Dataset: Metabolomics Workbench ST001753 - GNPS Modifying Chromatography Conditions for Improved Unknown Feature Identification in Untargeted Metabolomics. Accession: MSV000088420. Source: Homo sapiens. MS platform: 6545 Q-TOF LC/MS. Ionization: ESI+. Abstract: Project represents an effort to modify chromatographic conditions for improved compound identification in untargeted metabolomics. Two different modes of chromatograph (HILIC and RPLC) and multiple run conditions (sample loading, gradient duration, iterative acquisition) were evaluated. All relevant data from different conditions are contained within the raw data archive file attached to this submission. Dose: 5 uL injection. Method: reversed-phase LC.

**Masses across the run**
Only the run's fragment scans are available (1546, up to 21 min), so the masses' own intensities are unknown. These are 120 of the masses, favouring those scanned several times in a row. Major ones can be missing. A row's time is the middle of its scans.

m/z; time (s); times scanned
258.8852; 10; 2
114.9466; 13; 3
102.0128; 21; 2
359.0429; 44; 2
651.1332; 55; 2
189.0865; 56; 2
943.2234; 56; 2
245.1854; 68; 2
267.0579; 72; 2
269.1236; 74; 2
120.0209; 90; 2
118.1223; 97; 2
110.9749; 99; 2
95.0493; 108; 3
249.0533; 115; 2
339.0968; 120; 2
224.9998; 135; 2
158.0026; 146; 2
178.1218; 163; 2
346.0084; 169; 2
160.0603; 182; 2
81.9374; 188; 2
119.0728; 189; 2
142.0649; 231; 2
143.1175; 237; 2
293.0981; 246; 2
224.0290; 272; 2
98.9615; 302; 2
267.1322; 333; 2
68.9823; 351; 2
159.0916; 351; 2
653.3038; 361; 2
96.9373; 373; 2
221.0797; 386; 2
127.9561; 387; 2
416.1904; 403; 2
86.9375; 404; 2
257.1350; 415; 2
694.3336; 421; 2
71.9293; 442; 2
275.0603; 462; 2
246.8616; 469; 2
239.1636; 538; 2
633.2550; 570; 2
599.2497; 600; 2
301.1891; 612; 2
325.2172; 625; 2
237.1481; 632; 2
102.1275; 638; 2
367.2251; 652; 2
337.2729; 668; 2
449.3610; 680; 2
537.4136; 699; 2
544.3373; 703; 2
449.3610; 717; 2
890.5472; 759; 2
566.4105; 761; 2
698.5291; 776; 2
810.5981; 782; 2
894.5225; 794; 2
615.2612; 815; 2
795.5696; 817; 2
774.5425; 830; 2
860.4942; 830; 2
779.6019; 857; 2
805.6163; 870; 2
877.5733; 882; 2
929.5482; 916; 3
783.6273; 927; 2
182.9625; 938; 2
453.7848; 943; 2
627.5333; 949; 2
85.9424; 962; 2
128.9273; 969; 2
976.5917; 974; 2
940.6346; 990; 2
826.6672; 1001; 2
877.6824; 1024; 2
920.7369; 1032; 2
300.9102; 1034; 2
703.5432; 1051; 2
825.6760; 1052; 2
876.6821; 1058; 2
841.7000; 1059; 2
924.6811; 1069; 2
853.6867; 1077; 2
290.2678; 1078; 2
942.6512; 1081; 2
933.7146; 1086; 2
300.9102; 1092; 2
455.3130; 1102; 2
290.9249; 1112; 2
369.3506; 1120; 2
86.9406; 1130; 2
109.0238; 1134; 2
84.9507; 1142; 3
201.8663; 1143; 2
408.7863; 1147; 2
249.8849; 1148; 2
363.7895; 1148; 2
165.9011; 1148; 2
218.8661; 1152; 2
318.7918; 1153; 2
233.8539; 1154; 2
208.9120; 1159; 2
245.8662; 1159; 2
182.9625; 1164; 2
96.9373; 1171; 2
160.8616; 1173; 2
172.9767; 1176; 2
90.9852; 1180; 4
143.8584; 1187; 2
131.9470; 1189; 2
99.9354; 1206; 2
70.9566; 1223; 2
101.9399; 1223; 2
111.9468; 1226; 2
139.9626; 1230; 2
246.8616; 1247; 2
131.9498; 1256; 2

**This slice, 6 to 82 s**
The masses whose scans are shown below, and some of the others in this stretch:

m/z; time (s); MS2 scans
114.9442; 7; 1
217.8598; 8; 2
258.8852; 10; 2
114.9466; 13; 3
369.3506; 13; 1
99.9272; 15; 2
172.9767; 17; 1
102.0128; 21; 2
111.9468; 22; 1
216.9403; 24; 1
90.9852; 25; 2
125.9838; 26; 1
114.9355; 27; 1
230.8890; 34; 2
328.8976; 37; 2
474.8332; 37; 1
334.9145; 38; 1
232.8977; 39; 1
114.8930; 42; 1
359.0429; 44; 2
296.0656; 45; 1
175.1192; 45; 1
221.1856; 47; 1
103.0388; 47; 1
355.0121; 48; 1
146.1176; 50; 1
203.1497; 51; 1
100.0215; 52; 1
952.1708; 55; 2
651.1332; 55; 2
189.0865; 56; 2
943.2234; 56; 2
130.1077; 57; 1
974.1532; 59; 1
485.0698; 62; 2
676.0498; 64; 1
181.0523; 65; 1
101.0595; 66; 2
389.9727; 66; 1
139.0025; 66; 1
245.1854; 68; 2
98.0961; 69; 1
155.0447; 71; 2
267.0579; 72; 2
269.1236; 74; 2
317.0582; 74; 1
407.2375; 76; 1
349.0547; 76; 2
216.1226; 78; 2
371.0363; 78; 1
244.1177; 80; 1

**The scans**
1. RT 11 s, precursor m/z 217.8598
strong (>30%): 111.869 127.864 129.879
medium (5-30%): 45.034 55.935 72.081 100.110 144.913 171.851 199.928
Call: Reads as inorganic or metal-containing ion. This scan alone may not settle the call. (p = 0.78)

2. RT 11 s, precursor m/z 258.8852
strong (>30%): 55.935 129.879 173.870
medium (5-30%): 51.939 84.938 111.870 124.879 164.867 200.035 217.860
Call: Reads as inorganic or metal-containing ion. (p = 0.80)

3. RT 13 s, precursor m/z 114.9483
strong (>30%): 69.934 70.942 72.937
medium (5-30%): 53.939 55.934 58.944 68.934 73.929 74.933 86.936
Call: Reads as inorganic or metal-containing ion. (p = 0.80)

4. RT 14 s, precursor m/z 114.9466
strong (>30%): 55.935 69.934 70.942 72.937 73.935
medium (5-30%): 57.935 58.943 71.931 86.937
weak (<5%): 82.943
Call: Reads as inorganic or metal-containing ion. (p = 0.80)

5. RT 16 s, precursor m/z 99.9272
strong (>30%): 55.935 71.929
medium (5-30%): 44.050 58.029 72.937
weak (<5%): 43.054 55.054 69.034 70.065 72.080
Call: Reads as inorganic or metal-containing ion. (p = 0.80)

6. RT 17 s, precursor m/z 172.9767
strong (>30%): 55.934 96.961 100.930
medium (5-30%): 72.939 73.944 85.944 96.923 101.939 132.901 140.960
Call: Reads as inorganic or metal-containing ion. (p = 0.80)

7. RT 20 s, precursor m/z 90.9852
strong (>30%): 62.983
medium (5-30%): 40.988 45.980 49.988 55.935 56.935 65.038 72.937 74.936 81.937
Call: Reads as inorganic or metal-containing ion. (p = 0.80)

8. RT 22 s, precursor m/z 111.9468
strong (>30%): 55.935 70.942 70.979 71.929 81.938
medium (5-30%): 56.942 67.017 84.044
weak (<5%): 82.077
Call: Reads as inorganic or metal-containing ion. (p = 0.80)

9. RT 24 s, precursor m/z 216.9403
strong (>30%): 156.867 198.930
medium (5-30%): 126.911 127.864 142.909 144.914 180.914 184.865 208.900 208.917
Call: Reads as inorganic or metal-containing ion. (p = 0.80)

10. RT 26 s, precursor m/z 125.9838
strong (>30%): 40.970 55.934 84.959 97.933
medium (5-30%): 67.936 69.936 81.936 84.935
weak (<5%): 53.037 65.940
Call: Reads as inorganic or metal-containing ion. (p = 0.80)

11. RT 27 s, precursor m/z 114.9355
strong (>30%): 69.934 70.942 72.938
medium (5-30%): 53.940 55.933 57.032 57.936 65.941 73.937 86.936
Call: Reads as inorganic or metal-containing ion. (p = 0.80)

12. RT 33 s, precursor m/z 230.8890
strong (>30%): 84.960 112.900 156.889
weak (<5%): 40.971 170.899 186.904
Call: Reads as inorganic or metal-containing ion. (p = 0.80)

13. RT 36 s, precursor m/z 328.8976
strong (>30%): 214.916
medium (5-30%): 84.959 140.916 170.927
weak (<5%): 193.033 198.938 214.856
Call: Reads as inorganic or metal-containing ion. (p = 0.80)

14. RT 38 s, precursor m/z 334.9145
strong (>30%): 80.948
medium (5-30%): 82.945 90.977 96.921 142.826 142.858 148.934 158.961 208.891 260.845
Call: Reads as inorganic or metal-containing ion. (p = 0.80)

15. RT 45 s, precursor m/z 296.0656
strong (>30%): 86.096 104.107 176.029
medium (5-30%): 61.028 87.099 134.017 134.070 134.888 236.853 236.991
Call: Tentatively Glycero-3-phosphocholine, C[N+](C)(C)CCOP(=O)([O-])OCC(O)CO (C8H20NO6P, [M+K]+). This ion alone may not settle the call. (p = 0.59).
Peak assignments: m/z 61.028 C2H5O2+; m/z 86.096 C5H12N+; m/z 104.107 C5H14NO+; m/z 236.991 C5H11KO6P+ (loss of C3H9N)

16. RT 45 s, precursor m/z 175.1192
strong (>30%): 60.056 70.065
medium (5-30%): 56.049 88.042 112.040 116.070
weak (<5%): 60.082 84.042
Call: Tentatively Arginine, NC(N)=NCCCC(N)C(=O)O or a related isomer (C6H14N4O2, [M+H]+). (p = 0.54). Class: Carboxylic acids and derivatives.
Possible structures for C6H14N4O2 [M+H]+ (probability): Arginine, NC(N)=NCCCC(N)C(=O)O (0.44); not listed (0.56)
Peak assignments: m/z 56.049 C3H6N+; m/z 70.065 C4H8N+; m/z 116.070 C5H10NO2+ (loss of CH5N3)

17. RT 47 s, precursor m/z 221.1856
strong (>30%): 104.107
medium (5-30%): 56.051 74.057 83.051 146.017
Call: Tentative composition C10H25N2O3+. (p = 0.59).
Peak assignments: m/z 104.107 C5H14NO+

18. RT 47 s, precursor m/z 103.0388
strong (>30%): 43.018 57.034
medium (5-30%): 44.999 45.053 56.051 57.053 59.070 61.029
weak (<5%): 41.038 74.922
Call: Tentatively Acetoacetic acid, CC(=O)CC(=O)O (C4H6O3, [M+H]+). (p = 0.57).
Possible structures for C4H6O3 [M+H]+ (probability): Acetoacetic acid, CC(=O)CC(=O)O (0.57); not listed (0.43)
Peak assignments: m/z 41.038 C3H5+ (loss of CH2O3); m/z 43.018 C2H3O+ (loss of C2H4O2); m/z 57.034 C3H5O+ (loss of CH2O2); m/z 61.029 C2H5O2+ (loss of C2H2O)

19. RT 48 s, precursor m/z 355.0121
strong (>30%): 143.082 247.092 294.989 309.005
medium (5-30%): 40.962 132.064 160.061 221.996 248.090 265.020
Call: Losses from the precursor: CH2O2 to 309.005, C2H4O2 to 294.989. By mass alone: 132.064 C5H10NO3+. No formula scored well. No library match.

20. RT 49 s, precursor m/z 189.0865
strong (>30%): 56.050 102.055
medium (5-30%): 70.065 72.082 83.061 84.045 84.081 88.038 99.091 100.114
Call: Tentatively 2-[3-(carboxymethyl)imidazolidin-1-yl]acetic acid, O=C(O)CN1CCN(CC(=O)O)C1 (C7H12N2O4, [M+H]+). (p = 0.58).
Possible structures for C7H12N2O4 [M+H]+ (probability): 2-[3-(carboxymethyl)imidazolidin-1-yl]acetic acid, O=C(O)CN1CCN(CC(=O)O)C1 (0.58); not listed (0.42)
Peak assignments: m/z 56.050 C3H6N+; m/z 70.065 C4H8N+; m/z 83.061 C4H7N2+; m/z 84.045 C4H6NO+; m/z 84.081 C5H10N+; m/z 88.038 C3H6NO2+; m/z 99.091 C5H11N2+ (loss of C2H2O4); m/z 102.055 C4H8NO2+ (loss of C3H5NO2)

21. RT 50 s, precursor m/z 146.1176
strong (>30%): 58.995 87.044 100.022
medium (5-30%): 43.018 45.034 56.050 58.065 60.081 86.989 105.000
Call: The ion is C7H16NO2+. Some main peaks are unassigned, so the spectrum may be mixed.

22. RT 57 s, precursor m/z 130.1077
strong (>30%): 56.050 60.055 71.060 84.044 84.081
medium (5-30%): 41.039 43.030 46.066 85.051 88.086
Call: Tentative composition C4H12N5+. The call may need more than this one scan. (p = 0.60).
Peak assignments: m/z 46.066 C2H8N+ (loss of C2H4N4); m/z 71.060 C3H7N2+ (loss of CH5N3); m/z 88.086 C3H10N3+ (loss of CH2N2)

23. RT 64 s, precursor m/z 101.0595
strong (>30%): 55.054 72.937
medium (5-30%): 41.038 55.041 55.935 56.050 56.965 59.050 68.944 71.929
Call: C5H9O2+; most likely C5H8O2 as [M+H]+. No structure assigned. Some main peaks are unassigned, so the spectrum may be mixed.

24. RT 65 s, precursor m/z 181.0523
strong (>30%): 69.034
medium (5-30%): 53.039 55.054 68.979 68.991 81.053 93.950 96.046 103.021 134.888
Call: By mass alone: 55.054 C4H7+, 53.039 C4H5+. Candidate ion formulas, none certain: C6H13O4S+, score 0.22. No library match.

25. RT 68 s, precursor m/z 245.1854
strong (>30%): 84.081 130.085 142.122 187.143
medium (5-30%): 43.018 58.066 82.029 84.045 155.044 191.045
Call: C12H25N2O3+; most likely C12H24N2O3 as [M+H]+. No structure assigned. (p = 0.94).
Possible structures for C12H24N2O3 [M+H]+ (probability): CC(=O)CC(C)(C)NCCCCC(N)C(=O)O (in silico) (0.13); not listed (0.87)
Peak assignments: m/z 43.018 C2H3O+; m/z 58.066 C3H8N+; m/z 82.029 C4H4NO+; m/z 84.045 C4H6NO+; m/z 84.081 C5H10N+; m/z 130.085 C6H12NO2+; m/z 142.122 C8H16NO+; m/z 187.143 C9H19N2O2+ (loss of C3H6O)

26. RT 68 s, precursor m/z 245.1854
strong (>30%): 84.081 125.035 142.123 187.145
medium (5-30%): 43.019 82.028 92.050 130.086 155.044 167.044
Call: Tentative composition C12H25N2O3+.

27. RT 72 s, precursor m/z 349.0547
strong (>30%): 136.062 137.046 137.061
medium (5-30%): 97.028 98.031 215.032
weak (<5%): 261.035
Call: Tentatively Inosine-5'-monophosphate, O=c1nc[nH]c2c1ncn2C1OC(COP(=O)(O)O)C(O)C1O (C10H13N4O8P, [M+H]+).

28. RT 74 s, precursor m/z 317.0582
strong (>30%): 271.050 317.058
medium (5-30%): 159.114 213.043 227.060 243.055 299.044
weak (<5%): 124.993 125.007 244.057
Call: Losses from the precursor: CH2O2 to 271.050, C2H2O3 to 243.055. No formula scored well. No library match.

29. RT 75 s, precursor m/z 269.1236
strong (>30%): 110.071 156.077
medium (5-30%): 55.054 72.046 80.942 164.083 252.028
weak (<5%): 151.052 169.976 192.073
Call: Neutral formula C11H16N4O4 ([M+H]+); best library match N-Acetyl-L-carnosine, SMILES CC(=O)NCCC(=O)NC(Cc1cnc[nH]1)C(=O)O.
Peak assignments: m/z 110.071 C5H8N3+ histidine immonium

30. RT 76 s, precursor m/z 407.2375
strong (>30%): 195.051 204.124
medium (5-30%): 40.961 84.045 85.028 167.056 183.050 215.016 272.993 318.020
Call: Possibly a dimer of the ion at 204.124. By mass alone: 85.028 C4H5O2+, 84.045 C4H6NO+. No formula scored well. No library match.

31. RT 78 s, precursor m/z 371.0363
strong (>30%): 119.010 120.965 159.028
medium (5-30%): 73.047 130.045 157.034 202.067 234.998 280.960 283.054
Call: Comes out with scan 27, and the two masses fit one molecule, C10H13N4O8P, as [M+H]+ there and [M+Na]+ here. That would make the ion C10H13N4NaO8P+.

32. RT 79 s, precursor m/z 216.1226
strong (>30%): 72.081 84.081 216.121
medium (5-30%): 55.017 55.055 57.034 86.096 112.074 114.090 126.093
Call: The ion is C10H18NO4+. (p = 0.99).
Peak assignments: m/z 55.017 C3H3O+; m/z 55.055 C4H7+; m/z 57.034 C3H5O+; m/z 72.081 C4H10N+; m/z 84.081 C5H10N+; m/z 86.096 C5H12N+; m/z 112.074 C6H10NO+; m/z 114.090 C6H12NO+; m/z 216.121 C10H18NO4+ (precursor)

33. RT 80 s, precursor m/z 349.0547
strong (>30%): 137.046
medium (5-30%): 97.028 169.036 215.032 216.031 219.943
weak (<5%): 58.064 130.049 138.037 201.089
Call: Tentatively Inosine-5'-monophosphate, O=c1nc[nH]c2c1ncn2C1OC(COP(=O)(O)O)C(O)C1O (C10H13N4O8P, [M+H]+). (p = 0.50).
Possible structures for C10H13N4O8P [M+H]+ (probability): Inosine-5'-monophosphate, O=c1nc[nH]c2c1ncn2C1OC(COP(=O)(O)O)C(O)C1O (0.50); not listed (0.50)
Peak assignments: m/z 97.028 C5H5O2+; m/z 215.032 C6H8N4O3P+

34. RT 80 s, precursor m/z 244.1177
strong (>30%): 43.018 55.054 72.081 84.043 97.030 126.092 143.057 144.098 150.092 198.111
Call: C11H18NO5+; most likely C11H17NO5 as [M+H]+. No structure assigned. (p = 0.84).
Peak assignments: m/z 43.018 C2H3O+; m/z 55.054 C4H7+; m/z 72.081 C4H10N+; m/z 84.043 C4H6NO+; m/z 198.111 C10H16NO3+ (loss of CH2O2)

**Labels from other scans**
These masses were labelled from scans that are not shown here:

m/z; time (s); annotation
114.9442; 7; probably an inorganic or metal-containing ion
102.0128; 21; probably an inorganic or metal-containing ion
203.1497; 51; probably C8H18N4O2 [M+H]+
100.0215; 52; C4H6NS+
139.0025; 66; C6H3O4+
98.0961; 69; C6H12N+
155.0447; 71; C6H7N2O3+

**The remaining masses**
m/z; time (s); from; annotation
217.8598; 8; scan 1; probably an inorganic or metal-containing ion
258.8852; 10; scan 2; probably an inorganic or metal-containing ion
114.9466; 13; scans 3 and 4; probably an inorganic or metal-containing ion
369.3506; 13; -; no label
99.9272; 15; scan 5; probably an inorganic or metal-containing ion
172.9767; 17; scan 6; probably an inorganic or metal-containing ion
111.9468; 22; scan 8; probably an inorganic or metal-containing ion
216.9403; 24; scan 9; probably an inorganic or metal-containing ion
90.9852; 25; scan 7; probably an inorganic or metal-containing ion
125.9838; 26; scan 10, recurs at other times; probably an inorganic or metal-containing ion (perhaps background, or a peak's tail)
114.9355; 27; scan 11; probably an inorganic or metal-containing ion
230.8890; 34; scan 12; probably an inorganic or metal-containing ion
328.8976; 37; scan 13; probably an inorganic or metal-containing ion
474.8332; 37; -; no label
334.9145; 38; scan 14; probably an inorganic or metal-containing ion
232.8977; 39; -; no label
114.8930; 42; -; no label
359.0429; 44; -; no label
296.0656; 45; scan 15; tentatively Glycero-3-phosphocholine, C8H20NO6P [M+K]+
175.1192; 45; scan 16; tentatively Arginine or an isomer, C6H14N4O2 [M+H]+
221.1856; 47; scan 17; tentatively C10H25N2O3+
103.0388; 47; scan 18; tentatively Acetoacetic acid, C4H6O3 [M+H]+
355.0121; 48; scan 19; no label
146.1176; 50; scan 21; probably C7H16NO2+ (the spectrum may be mixed)
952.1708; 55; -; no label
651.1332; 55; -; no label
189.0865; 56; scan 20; tentatively 2-[3-(carboxymethyl)imidazolidin-1-yl]acetic acid, C7H12N2O4 [M+H]+
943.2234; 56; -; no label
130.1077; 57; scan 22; tentatively C4H12N5+
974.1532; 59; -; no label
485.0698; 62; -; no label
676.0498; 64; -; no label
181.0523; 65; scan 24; no label
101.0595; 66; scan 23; probably C5H8O2 [M+H]+ (the spectrum may be mixed)
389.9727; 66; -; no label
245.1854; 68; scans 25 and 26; probably C12H24N2O3 [M+H]+
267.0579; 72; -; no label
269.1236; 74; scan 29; putatively N-Acetyl-L-carnosine, C11H16N4O4 [M+H]+
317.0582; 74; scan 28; no label
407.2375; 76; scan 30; no label
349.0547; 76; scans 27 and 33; tentatively Inosine-5'-monophosphate, C10H13N4O8P [M+H]+
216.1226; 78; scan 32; C10H18NO4+
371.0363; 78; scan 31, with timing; probably [M+Na]+ of the molecule that gives 349.0547 (tentatively Inosine-5'-monophosphate)
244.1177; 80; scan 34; probably C11H17NO5 [M+H]+

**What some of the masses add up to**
- At 76 s, 2 masses probably come from one molecule, tentatively Inosine-5'-monophosphate (C10H13N4O8P): 349.0547 [M+H]+ and 371.0363 [M+Na]+.